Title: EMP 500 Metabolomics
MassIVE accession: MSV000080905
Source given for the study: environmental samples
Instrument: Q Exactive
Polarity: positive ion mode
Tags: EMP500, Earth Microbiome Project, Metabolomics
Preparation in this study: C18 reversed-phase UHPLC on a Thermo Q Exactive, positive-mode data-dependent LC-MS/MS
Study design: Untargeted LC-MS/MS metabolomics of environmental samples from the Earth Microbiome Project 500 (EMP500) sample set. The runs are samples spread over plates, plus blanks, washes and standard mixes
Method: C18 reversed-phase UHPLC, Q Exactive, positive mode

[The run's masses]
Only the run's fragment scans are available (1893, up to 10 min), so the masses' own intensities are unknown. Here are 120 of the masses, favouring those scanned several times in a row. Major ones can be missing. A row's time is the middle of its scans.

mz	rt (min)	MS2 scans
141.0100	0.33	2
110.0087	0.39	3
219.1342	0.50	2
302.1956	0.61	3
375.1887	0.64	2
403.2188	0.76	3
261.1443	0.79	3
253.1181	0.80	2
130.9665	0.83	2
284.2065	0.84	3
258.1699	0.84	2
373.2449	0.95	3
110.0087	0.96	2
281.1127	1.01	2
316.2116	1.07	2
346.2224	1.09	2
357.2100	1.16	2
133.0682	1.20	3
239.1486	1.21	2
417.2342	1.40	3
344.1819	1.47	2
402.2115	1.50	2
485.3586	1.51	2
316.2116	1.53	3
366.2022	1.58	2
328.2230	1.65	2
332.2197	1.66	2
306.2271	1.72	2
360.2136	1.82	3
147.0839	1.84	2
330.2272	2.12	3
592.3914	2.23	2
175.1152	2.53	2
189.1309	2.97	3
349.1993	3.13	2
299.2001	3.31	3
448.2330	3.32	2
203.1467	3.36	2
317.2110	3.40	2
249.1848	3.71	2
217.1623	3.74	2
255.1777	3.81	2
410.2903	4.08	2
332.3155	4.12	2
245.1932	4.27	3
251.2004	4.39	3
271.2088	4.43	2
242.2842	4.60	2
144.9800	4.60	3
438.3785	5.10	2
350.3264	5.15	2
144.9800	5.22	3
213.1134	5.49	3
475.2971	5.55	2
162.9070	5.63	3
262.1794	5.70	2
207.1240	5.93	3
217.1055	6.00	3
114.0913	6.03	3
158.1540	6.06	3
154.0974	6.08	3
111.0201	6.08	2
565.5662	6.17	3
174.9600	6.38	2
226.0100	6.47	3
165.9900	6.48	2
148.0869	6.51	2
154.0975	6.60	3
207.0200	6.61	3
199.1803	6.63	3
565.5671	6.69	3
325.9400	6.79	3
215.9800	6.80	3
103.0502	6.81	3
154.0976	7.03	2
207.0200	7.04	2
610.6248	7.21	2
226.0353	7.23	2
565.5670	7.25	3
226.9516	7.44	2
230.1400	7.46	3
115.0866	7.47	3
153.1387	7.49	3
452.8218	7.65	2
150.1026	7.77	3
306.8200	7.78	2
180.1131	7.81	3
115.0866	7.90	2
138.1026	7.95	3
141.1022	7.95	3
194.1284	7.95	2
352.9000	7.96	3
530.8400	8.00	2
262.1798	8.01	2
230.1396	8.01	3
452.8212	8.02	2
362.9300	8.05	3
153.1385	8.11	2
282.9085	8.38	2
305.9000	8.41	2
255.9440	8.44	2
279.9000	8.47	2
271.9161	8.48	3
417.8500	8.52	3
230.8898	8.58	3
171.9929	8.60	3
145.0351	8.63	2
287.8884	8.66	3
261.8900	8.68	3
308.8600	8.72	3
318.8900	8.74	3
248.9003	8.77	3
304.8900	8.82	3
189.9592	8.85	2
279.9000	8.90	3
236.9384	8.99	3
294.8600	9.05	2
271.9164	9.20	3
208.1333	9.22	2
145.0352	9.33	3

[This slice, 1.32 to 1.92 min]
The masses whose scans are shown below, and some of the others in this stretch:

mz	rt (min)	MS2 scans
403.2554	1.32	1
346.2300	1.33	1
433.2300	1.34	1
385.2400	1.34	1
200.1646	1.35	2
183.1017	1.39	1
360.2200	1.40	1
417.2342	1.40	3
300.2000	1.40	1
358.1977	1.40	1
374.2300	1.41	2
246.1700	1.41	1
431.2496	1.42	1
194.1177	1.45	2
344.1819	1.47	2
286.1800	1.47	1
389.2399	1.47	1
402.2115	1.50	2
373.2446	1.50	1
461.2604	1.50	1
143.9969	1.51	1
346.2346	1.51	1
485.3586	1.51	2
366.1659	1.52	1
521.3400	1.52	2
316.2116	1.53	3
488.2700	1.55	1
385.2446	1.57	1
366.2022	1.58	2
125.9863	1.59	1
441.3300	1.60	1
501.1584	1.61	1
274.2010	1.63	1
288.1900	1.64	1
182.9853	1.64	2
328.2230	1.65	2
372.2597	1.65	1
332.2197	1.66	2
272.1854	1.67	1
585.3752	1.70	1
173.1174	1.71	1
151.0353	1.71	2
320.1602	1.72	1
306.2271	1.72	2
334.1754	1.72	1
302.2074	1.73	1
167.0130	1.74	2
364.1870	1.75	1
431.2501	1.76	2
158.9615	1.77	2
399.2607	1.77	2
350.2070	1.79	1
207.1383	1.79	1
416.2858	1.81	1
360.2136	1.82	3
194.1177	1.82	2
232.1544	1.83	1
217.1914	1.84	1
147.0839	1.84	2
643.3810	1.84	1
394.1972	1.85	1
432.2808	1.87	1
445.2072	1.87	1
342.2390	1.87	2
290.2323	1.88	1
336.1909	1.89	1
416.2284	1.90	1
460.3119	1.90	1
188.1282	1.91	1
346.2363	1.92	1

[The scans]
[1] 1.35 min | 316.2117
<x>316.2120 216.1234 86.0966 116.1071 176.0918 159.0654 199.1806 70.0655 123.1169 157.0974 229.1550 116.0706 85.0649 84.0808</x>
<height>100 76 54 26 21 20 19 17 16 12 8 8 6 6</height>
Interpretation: [M+H]+ of C16H29NO5; best candidate, uncertain: COC(=O)CCC(=O)OCCN1C(C)(C)CC(O)CC1(C)C. (p = 0.55).
Peaks:
- 70.0655: C4H8N+
- 84.0808: C5H10N+
- 85.0649: C5H9O+
- 86.0966: C5H12N+
- 116.0706: C5H10NO2+
- 116.1071: C6H14NO+
- 123.1169: C9H15+
- 159.0654: C7H11O4+
- 176.0918: C7H14NO4+
- 216.1234: C10H18NO4+
- 316.2120: C16H30NO5+ (precursor)
Ranked candidates for C16H29NO5 [M+H]+:
- COC(=O)CCC(=O)OCCN1C(C)(C)CC(O)CC1(C)C, p=0.55
- C=C(CC(=O)OC)OOCCN1C(C)(C)CC(O)CC1(C)C, p=0.04
- other, p=0.41

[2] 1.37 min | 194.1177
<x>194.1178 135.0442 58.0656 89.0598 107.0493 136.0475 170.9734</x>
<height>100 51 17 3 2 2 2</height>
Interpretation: C11H16NO2+; most likely C11H16NO2 as [M]+. No structure assigned. (p = 0.88).
Peaks:
- 58.0656: C3H8N+
- 107.0493: C7H7O+ (C4H9NO lost)
- 135.0442: C8H7O2+ (C3H9N lost)
- 194.1178: C11H16NO2+ (precursor)
Ranked candidates for C11H16NO2 [M]+:
- (4-carboxyphenyl)methyl-trimethylazanium, C[N+](C)(C)Cc1ccc(C(=O)O)cc1, p=0.57
- (3-carboxyphenyl)methyl-trimethylazanium, C[N+](C)(C)Cc1cccc(C(=O)O)c1, p=0.06
- other, p=0.37

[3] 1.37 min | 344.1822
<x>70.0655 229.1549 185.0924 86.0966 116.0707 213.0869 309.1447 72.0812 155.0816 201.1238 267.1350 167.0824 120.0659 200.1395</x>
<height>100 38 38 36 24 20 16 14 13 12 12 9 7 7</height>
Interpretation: [M+H]+ of C15H25N3O6; a weak lead is Asp-Pro-Ile, CCC(C)C(NC(=O)C1CCCN1C(=O)C(N)CC(=O)O)C(=O)O or something close to it. (p = 0.52).
Peaks:
- 70.0655: C4H8N+
- 72.0812: C4H10N+
- 86.0966: C5H12N+
- 116.0707: C5H10NO2+
- 120.0659: C4H10NO3+
- 155.0816: C7H11N2O2+
- 167.0824: C8H11N2O2+
- 185.0924: C8H13N2O3+
- 200.1395: C9H18N3O2+
- 201.1238: C9H17N2O3+
- 213.0869: C9H13N2O4+
- 229.1549: C11H21N2O3+
- 267.1350: C13H19N2O4+ (C2H7NO2 lost)
- 309.1447: C15H21N2O5+ (H2O + NH3 lost)
Ranked candidates for C15H25N3O6 [M+H]+:
- Asp-Pro-Ile, CCC(C)C(NC(=O)C1CCCN1C(=O)C(N)CC(=O)O)C(=O)O, p=0.24
- Asp-Pro-Leu, CC(C)CC(NC(=O)C1CCCN1C(=O)C(N)CC(=O)O)C(=O)O, p=0.16
- other, p=0.60

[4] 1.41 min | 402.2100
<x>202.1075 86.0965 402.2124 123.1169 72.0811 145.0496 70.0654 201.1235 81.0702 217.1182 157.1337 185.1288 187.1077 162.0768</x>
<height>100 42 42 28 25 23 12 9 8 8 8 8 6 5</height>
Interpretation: C19H32NO8+; most likely C19H31NO8 as [M+H]+. No structure assigned. (p = 0.89).
Peaks:
- 70.0654: C4H8N+
- 72.0811: C4H10N+
- 81.0702: C6H9+
- 86.0965: C5H12N+
- 123.1169: C9H15+
- 145.0496: C6H9O4+
- 162.0768: C6H12NO4+
- 202.1075: C9H16NO4+
- 402.2124: C19H32NO8+ (precursor)
Ranked candidates for C19H31NO8 [M+H]+:
- CC1(C)CC(OC(=O)CCC(=O)O)CC(C)(C)N1CCOC(=O)CCC(=O)O (in silico), p=0.22
- other, p=0.78

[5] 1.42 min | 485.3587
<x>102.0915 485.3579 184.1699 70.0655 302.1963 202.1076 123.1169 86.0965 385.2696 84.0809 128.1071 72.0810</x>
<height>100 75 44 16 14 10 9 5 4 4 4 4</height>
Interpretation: [M+H]+ of C26H48N2O6; best candidate, uncertain: CC1(C)CC(OC(=O)CCC(=O)OC2CC(C)(C)N(CCO)C(C)(C)C2)CC(C)(C)N1CCO. (p = 0.63).
Peaks:
- 70.0655: C4H8N+
- 84.0809: C5H10N+
- 86.0965: C5H12N+
- 102.0915: C5H12NO+
- 123.1169: C9H15+
- 128.1071: C7H14NO+
- 184.1699: C11H22NO+
- 202.1076: C9H16NO4+
- 302.1963: C15H28NO5+
- 385.2696: C20H37N2O5+
- 485.3579: C26H49N2O6+ (precursor)
Ranked candidates for C26H48N2O6 [M+H]+:
- CC1(C)CC(OC(=O)CCC(=O)OC2CC(C)(C)N(CCO)C(C)(C)C2)CC(C)(C)N1CCO, p=0.63
- CCON1C(C)(C)CC(OC(=O)CCC(=O)OC2CC(C)(C)N(OCC)C(C)(C)C2)CC1(C)C, p=0.05
- other, p=0.32

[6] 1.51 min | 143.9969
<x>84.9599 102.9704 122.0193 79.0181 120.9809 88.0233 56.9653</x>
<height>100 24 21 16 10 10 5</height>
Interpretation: Reads as inorganic or metal-containing ion. This scan alone may not settle the call. (p = 0.78)

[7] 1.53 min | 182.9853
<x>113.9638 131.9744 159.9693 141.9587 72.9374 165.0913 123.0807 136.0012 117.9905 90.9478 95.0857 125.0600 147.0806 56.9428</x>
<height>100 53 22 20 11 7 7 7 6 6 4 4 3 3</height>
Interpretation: Reads as inorganic or metal-containing ion. (p = 0.80)

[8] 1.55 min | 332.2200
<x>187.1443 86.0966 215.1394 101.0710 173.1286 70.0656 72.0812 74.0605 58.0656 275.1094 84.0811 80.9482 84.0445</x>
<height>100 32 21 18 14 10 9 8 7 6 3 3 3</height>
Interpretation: C15H30N3O5+; most likely C15H29N3O5 as [M+H]+. No structure assigned. (p = 0.91).
Peaks:
- 58.0656: C3H8N+
- 70.0656: C4H8N+
- 72.0812: C4H10N+
- 74.0605: C3H8NO+
- 86.0966: C5H12N+
- 101.0710: C4H9N2O+
- 173.1286: C8H17N2O2+
- 187.1443: C9H19N2O2+
- 215.1394: C10H19N2O3+
Ranked candidates for C15H29N3O5 [M+H]+:
- Thr-Val-Leu, CC(C)CC(NC(=O)C(NC(=O)C(N)C(C)O)C(C)C)C(=O)O, p=0.20
- Thr-Val-Ile, CCC(C)C(NC(=O)C(NC(=O)C(N)C(C)O)C(C)C)C(=O)O, p=0.14
- other, p=0.66

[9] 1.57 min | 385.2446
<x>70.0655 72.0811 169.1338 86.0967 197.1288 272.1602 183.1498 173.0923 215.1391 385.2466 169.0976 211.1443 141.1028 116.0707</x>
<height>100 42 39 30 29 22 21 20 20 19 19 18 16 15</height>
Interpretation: C18H33N4O5+; most likely C18H32N4O5 as [M+H]+. No structure assigned. (p = 0.99).
Peaks:
- 70.0655: C4H8N+
- 72.0811: C4H10N+
- 86.0967: C5H12N+
- 116.0707: C5H10NO2+
- 141.1028: C7H13N2O+
- 169.0976: C8H13N2O2+
- 169.1338: C9H17N2O+
- 173.0923: C7H13N2O3+
- 183.1498: C10H19N2O+
- 197.1288: C10H17N2O2+
- 211.1443: C11H19N2O2+
- 215.1391: C10H19N2O3+
- 272.1602: C12H22N3O4+
- 385.2466: C18H33N4O5+ (precursor)

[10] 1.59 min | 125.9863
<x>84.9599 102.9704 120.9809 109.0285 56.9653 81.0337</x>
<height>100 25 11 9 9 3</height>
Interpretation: Likely calcium adduct ion: CaC3H4NO2+. (p = 0.65)

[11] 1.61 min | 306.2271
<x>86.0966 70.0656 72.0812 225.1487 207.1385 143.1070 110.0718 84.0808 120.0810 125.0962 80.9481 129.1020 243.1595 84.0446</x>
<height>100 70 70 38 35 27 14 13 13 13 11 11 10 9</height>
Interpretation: Best ion formula, uncertain: C15H32NO5+. This scan alone may not settle the call. (p = 0.76).
Peaks:
- 70.0656: C4H8N+
- 72.0812: C4H10N+
- 84.0446: C4H6NO+
- 84.0808: C5H10N+
- 86.0966: C5H12N+
- 120.0810: C8H10N+
- 125.0962: C8H13O+
- 143.1070: C8H15O2+
- 207.1385: C13H19O2+
- 225.1487: C13H21O3+
- 243.1595: C13H23O4+

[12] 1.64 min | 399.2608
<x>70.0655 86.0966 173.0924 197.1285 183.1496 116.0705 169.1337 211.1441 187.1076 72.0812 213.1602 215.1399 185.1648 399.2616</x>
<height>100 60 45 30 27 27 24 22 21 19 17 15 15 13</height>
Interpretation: C19H35N4O5+; most likely C19H34N4O5 as [M+H]+. No structure assigned. (p = 0.99).
Peaks:
- 70.0655: C4H8N+
- 72.0812: C4H10N+
- 86.0966: C5H12N+
- 116.0705: C5H10NO2+
- 169.1337: C9H17N2O+
- 173.0924: C7H13N2O3+
- 183.1496: C10H19N2O+
- 185.1648: C10H21N2O+
- 187.1076: C8H15N2O3+
- 197.1285: C10H17N2O2+
- 211.1441: C11H19N2O2+
- 213.1602: C11H21N2O2+
- 215.1399: C10H19N2O3+
- 399.2616: C19H35N4O5+ (precursor)

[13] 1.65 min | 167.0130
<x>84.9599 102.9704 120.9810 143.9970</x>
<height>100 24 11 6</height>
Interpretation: Reads as inorganic or metal-containing ion. (p = 0.80)

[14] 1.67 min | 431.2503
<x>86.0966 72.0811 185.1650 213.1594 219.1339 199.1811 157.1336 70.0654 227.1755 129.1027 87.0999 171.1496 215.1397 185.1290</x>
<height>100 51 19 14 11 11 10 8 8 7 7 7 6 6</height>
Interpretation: [M+H]+ of C19H34N4O7; a weak lead is CCC(C)C(N)C(=O)NC(C)C(=O)NC(C(=O)NC(CCC(=O)O)C(=O)O)C(C)C or something close to it. (p = 0.51).
Peaks:
- 70.0654: C4H8N+
- 72.0811: C4H10N+
- 86.0966: C5H12N+
- 129.1027: C6H13N2O+
- 157.1336: C8H17N2O+
- 171.1496: C9H19N2O+
- 185.1290: C9H17N2O2+
- 185.1650: C10H21N2O+
- 199.1811: C11H23N2O+
- 213.1594: C11H21N2O2+
- 215.1397: C10H19N2O3+
- 219.1339: C9H19N2O4+
- 227.1755: C12H23N2O2+

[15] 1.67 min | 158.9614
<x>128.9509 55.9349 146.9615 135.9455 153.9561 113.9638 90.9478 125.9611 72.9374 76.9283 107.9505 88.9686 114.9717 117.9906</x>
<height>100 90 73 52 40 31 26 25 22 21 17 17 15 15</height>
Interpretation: Reads as salt cluster ion. (p = 0.80)

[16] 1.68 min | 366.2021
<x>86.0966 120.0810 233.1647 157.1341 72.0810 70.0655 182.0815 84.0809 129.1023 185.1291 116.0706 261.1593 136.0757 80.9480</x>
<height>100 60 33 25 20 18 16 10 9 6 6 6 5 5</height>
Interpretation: [M+H]+ of C18H27N3O5; a weak lead is Phe-Leu-Ser, CC(C)CC(NC(=O)C(N)Cc1ccccc1)C(=O)NC(CO)C(=O)O or something close to it. (p = 0.52). Class: Polypeptides.
Peaks:
- 70.0655: C4H8N+
- 72.0810: C4H10N+
- 84.0809: C5H10N+
- 86.0966: C5H12N+
- 116.0706: C5H10NO2+
- 120.0810: C8H10N+
- 129.1023: C6H13N2O+
- 136.0757: C8H10NO+
- 157.1341: C8H17N2O+
- 182.0815: C9H12NO3+
- 185.1291: C9H17N2O2+
- 233.1647: C14H21N2O+
- 261.1593: C15H21N2O2+
Ranked candidates for C18H27N3O5 [M+H]+:
- Phe-Ile-Ser, CCC(C)C(NC(=O)C(N)Cc1ccccc1)C(=O)NC(CO)C(=O)O, p=0.17
- Phe-Leu-Ser, CC(C)CC(NC(=O)C(N)Cc1ccccc1)C(=O)NC(CO)C(=O)O, p=0.17
- Leu-Phe-Ser, CC(C)CC(N)C(=O)NC(Cc1ccccc1)C(=O)NC(CO)C(=O)O, p=0.03
- other, p=0.63

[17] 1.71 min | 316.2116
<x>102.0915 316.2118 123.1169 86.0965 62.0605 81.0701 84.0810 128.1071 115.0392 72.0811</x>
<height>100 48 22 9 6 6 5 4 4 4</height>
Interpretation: C16H30NO5+; most likely C16H29NO5 as [M+H]+. No structure assigned. (p = 0.97).
Peaks:
- 62.0605: C2H8NO+
- 81.0701: C6H9+
- 84.0810: C5H10N+
- 86.0965: C5H12N+
- 102.0915: C5H12NO+
- 115.0392: C5H7O3+
- 123.1169: C9H15+
- 128.1071: C7H14NO+
- 316.2118: C16H30NO5+ (precursor)
Ranked candidates for C16H29NO5 [M+H]+:
- COC(=O)CCC(=O)OCCN1C(C)(C)CC(O)CC1(C)C, p=0.10
- CC1(C)CC(OC(=O)CCCC(=O)O)CC(C)(C)N1CCO (in silico), p=0.04
- COC(=O)CCC(=O)OC1CC(C)(C)N(CCO)C(C)(C)C1 (in silico), p=0.04
- other, p=0.82

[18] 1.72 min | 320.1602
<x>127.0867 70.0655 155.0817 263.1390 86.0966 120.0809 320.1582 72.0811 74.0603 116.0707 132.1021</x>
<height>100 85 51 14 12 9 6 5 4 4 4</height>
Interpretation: Ion formula C16H22N3O4+; adduct and structure open. (p = 1.00).
Peaks:
- 70.0655: C4H8N+
- 72.0811: C4H10N+
- 74.0603: C3H8NO+
- 86.0966: C5H12N+
- 120.0809: C8H10N+
- 127.0867: C6H11N2O+
- 155.0817: C7H11N2O2+
- 263.1390: C14H19N2O3+ (C2H3NO lost)
- 320.1582: C16H22N3O4+ (precursor)

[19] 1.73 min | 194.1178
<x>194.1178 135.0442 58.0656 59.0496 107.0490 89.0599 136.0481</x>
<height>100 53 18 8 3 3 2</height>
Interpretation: C11H16NO2+; most likely C11H16NO2 as [M]+. No structure assigned. (p = 0.87).
Peaks:
- 58.0656: C3H8N+
- 59.0496: C3H7O+
- 107.0490: C7H7O+ (C4H9NO lost)
- 135.0442: C8H7O2+ (C3H9N lost)
- 194.1178: C11H16NO2+ (precursor)
Ranked candidates for C11H16NO2 [M]+:
- (4-carboxyphenyl)methyl-trimethylazanium, C[N+](C)(C)Cc1ccc(C(=O)O)cc1, p=0.57
- (3-carboxyphenyl)methyl-trimethylazanium, C[N+](C)(C)Cc1cccc(C(=O)O)c1, p=0.06
- other, p=0.37

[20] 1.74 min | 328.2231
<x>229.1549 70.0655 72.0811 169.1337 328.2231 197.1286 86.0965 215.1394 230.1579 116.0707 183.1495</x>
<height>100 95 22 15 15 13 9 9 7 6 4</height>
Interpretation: [M+H]+ of C16H29N3O4; a weak lead is Diprotin B, CC(C)CC(NC(=O)C1CCCN1C(=O)C(N)C(C)C)C(=O)O or something close to it. (p = 0.52).
Peaks:
- 70.0655: C4H8N+
- 72.0811: C4H10N+
- 86.0965: C5H12N+
- 116.0707: C5H10NO2+
- 169.1337: C9H17N2O+
- 197.1286: C10H17N2O2+
- 215.1394: C10H19N2O3+
- 229.1549: C11H21N2O3+ (C5H9NO lost)
- 328.2231: C16H30N3O4+ (precursor)
Ranked candidates for C16H29N3O4 [M+H]+:
- Diprotin B, CC(C)CC(NC(=O)C1CCCN1C(=O)C(N)C(C)C)C(=O)O, p=0.30
- CCC(C)C(NC(=O)C1CCCN1C(=O)C(N)C(C)C)C(=O)O, p=0.11
- other, p=0.59

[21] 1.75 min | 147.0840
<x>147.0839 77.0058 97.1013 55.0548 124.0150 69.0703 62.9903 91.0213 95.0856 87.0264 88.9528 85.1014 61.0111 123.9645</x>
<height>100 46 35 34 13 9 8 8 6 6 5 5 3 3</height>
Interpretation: C7H15OS+; most likely C7H14OS as [M+H]+. No structure assigned. (p = 0.85).
Peaks:
- 55.0548: C4H7+ (C3H8OS lost)
- 61.0111: C2H5S+ (C5H10O lost)
- 62.9903: CH3OS+ (C6H12 lost)
- 69.0703: C5H9+ (C2H6OS lost)
- 77.0058: C2H5OS+ (C5H10 lost)
- 85.1014: C6H13+ (CH2OS lost)
- 87.0264: C4H7S+ (C3H8O lost)
- 91.0213: C3H7OS+ (C4H8 lost)
- 95.0856: C7H11+
- 97.1013: C7H13+ (H2OS lost)
- 147.0839: C7H15OS+ (precursor)

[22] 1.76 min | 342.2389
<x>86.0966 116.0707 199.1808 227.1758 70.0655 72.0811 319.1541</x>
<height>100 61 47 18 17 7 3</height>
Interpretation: [M+H]+ of C17H31N3O4; a weak lead is Ile-Ile-Pro, CCC(C)C(N)C(=O)NC(C(=O)N1CCCC1C(=O)O)C(C)CC or something close to it. (p = 0.53). Class: Carboxylic acids and derivatives.
Peaks:
- 70.0655: C4H8N+
- 72.0811: C4H10N+
- 86.0966: C5H12N+
- 116.0707: C5H10NO2+
- 199.1808: C11H23N2O+
- 227.1758: C12H23N2O2+
Ranked candidates for C17H31N3O4 [M+H]+:
- Ile-Ile-Pro, CCC(C)C(N)C(=O)NC(C(=O)N1CCCC1C(=O)O)C(C)CC, p=0.25
- Ile-Leu-Pro, CCC(C)C(N)C(=O)NC(CC(C)C)C(=O)N1CCCC1C(=O)O, p=0.08
- Leu-Ile-Pro, CCC(C)C(NC(=O)C(N)CC(C)C)C(=O)N1CCCC1C(=O)O, p=0.05
- Leu-Leu-Pro, CC(C)CC(N)C(=O)NC(CC(C)C)C(=O)N1CCCC1C(=O)O, p=0.05
- other, p=0.57

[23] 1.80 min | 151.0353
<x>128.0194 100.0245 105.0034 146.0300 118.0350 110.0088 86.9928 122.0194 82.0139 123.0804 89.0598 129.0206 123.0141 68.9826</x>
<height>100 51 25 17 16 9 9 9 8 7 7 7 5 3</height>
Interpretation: Likely magnesium adduct ion: MgC5H7N2O2+. (p = 0.79)

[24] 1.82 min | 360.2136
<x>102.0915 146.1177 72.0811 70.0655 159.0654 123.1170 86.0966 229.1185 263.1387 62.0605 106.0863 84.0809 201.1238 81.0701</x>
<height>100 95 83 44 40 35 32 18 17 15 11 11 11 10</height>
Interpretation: C16H30N3O6+; most likely C16H29N3O6 as [M+H]+. No structure assigned. (p = 0.93).
Peaks:
- 62.0605: C2H8NO+
- 70.0655: C4H8N+
- 72.0811: C4H10N+
- 81.0701: C6H9+
- 84.0809: C5H10N+
- 86.0966: C5H12N+
- 102.0915: C5H12NO+
- 106.0863: C4H12NO2+
- 123.1170: C9H15+
- 146.1177: C7H16NO2+
- 159.0654: C7H11O4+
- 201.1238: C9H17N2O3+
- 229.1185: C10H17N2O4+
- 263.1387: C14H19N2O3+

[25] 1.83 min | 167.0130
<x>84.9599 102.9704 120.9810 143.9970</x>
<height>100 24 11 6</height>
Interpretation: Reads as inorganic or metal-containing ion. (p = 0.80)

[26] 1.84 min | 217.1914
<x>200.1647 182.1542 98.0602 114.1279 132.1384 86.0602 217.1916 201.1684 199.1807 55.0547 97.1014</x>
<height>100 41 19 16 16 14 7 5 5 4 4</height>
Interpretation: Ion formula C11H25N2O2+; adduct and structure open. (p = 1.00).
Peaks:
- 86.0602: C4H8NO+
- 98.0602: C5H8NO+
- 114.1279: C7H16N+
- 132.1384: C7H18NO+ (C4H7NO lost)
- 182.1542: C11H20NO+ (H2O + NH3 lost)
- 199.1807: C11H23N2O+ (H2O lost)
- 200.1647: C11H22NO2+ (NH3 lost)
- 217.1916: C11H25N2O2+ (precursor)

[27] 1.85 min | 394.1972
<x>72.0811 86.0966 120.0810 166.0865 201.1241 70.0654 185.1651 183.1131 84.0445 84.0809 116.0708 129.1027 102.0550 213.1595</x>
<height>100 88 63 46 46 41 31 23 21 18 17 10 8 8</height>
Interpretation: C19H28N3O6+; most likely C19H27N3O6 as [M+H]+. No structure assigned. (p = 0.99).
Peaks:
- 70.0654: C4H8N+
- 72.0811: C4H10N+
- 84.0445: C4H6NO+
- 84.0809: C5H10N+
- 86.0966: C5H12N+
- 102.0550: C4H8NO2+
- 116.0708: C5H10NO2+
- 120.0810: C8H10N+
- 129.1027: C6H13N2O+
- 166.0865: C9H12NO2+
- 183.1131: C9H15N2O2+
- 185.1651: C10H21N2O+
- 201.1241: C9H17N2O3+
- 213.1595: C11H21N2O2+
Ranked candidates for C19H27N3O6 [M+H]+:
- Val-Glu-Phe, CC(C)C(N)C(=O)NC(CCC(=O)O)C(=O)NC(Cc1ccccc1)C(=O)O, p=0.47
- Glu-Val-Phe, CC(C)C(NC(=O)C(N)CCC(=O)O)C(=O)NC(Cc1ccccc1)C(=O)O, p=0.18
- other, p=0.35

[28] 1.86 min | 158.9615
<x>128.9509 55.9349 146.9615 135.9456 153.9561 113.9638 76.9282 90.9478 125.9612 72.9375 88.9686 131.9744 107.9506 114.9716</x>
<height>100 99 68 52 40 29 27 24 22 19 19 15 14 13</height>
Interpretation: Reads as salt cluster ion. (p = 0.80)

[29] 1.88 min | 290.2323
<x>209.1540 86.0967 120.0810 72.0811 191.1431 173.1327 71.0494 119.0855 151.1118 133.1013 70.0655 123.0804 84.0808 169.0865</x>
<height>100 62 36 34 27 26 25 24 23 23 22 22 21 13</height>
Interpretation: Best ion formula, uncertain: C15H32NO4+. (p = 0.58).
Peaks:
- 71.0494: C4H7O+
- 119.0855: C9H11+
- 123.0804: C8H11O+
- 133.1013: C10H13+
- 151.1118: C10H15O+
- 173.1327: C13H17+
- 191.1431: C13H19O+
- 209.1540: C13H21O2+

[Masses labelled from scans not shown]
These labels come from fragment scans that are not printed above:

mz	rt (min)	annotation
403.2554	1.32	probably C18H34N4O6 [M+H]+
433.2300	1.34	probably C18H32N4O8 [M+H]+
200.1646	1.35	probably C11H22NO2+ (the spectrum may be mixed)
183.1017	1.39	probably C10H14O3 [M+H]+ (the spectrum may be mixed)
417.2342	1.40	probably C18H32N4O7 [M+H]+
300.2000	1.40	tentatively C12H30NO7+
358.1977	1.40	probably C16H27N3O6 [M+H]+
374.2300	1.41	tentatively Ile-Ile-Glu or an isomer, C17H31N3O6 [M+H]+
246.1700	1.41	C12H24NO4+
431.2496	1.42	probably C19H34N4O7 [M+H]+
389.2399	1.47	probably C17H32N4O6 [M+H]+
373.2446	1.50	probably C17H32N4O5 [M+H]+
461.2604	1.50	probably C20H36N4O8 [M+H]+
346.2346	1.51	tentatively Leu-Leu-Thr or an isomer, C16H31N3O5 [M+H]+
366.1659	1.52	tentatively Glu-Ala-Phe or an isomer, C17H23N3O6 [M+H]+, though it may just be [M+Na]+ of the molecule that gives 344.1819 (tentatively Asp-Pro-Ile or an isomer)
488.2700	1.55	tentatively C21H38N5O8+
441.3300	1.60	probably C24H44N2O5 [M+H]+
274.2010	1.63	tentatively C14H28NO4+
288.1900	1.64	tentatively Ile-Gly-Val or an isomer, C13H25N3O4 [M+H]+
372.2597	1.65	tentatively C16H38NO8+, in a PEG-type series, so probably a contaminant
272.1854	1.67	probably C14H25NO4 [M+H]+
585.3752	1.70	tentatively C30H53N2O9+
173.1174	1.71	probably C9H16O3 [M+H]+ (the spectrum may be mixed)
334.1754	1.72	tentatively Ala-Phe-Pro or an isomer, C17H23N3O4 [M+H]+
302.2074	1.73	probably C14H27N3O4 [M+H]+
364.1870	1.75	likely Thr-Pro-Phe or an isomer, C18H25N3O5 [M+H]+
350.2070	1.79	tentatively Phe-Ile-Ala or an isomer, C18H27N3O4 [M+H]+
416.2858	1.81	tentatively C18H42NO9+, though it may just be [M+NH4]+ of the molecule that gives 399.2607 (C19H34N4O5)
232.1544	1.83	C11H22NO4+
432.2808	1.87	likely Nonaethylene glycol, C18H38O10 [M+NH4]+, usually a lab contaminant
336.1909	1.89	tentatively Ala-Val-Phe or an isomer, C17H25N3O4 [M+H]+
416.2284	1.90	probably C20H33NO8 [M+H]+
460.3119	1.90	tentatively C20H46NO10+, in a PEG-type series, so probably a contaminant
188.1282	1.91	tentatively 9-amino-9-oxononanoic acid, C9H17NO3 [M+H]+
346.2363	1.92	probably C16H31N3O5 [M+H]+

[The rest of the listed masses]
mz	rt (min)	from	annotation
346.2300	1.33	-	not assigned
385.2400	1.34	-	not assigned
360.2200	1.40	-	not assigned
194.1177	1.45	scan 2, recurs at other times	probably C11H16NO2 [M]+ (perhaps background, or a peak's tail)
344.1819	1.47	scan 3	tentatively Asp-Pro-Ile or an isomer, C15H25N3O6 [M+H]+
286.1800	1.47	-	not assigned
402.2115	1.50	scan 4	probably C19H31NO8 [M+H]+
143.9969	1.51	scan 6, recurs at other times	probably an inorganic or metal-containing ion (perhaps background, or a peak's tail)
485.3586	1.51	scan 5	tentatively CC1(C)CC(OC(=O)CCC(=O)OC2CC(C)(C)N(CCO)C(C)(C)C2)CC(C)(C)N1CCO, C26H48N2O6 [M+H]+, usually a lab contaminant
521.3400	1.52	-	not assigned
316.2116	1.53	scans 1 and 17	tentatively COC(=O)CCC(=O)OCCN1C(C)(C)CC(O)CC1(C)C, C16H29NO5 [M+H]+, usually a lab contaminant
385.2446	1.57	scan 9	probably C18H32N4O5 [M+H]+
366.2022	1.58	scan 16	tentatively Phe-Leu-Ser or an isomer, C18H27N3O5 [M+H]+
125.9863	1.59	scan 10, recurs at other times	probably a calcium adduct ion (perhaps background, or a peak's tail)
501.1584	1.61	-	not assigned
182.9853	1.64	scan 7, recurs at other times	probably an inorganic or metal-containing ion (perhaps background, or a peak's tail)
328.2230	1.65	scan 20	tentatively Diprotin B or an isomer, C16H29N3O4 [M+H]+
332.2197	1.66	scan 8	probably C15H29N3O5 [M+H]+
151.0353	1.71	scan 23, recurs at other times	probably a magnesium adduct ion (perhaps background, or a peak's tail)
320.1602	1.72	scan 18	C16H22N3O4+
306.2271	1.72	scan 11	tentatively C15H32NO5+
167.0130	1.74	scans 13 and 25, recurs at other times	probably an inorganic or metal-containing ion (perhaps background, or a peak's tail)
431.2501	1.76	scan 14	tentatively CCC(C)C(N)C(=O)NC(C)C(=O)NC(C(=O)NC(CCC(=O)O)C(=O)O)C(C)C or an isomer, C19H34N4O7 [M+H]+
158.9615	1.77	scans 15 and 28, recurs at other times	probably a salt cluster ion (perhaps background, or a peak's tail)
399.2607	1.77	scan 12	probably C19H34N4O5 [M+H]+
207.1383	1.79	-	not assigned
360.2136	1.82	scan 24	probably C16H29N3O6 [M+H]+
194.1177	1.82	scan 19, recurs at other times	probably C11H16NO2 [M]+ (perhaps background, or a peak's tail)
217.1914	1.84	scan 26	C11H25N2O2+
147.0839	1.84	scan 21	probably C7H14OS [M+H]+
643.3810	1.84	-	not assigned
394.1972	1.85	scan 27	probably C19H27N3O6 [M+H]+
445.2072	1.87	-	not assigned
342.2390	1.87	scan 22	tentatively Ile-Ile-Pro or an isomer, C17H31N3O4 [M+H]+
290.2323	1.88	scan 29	tentatively C15H32NO4+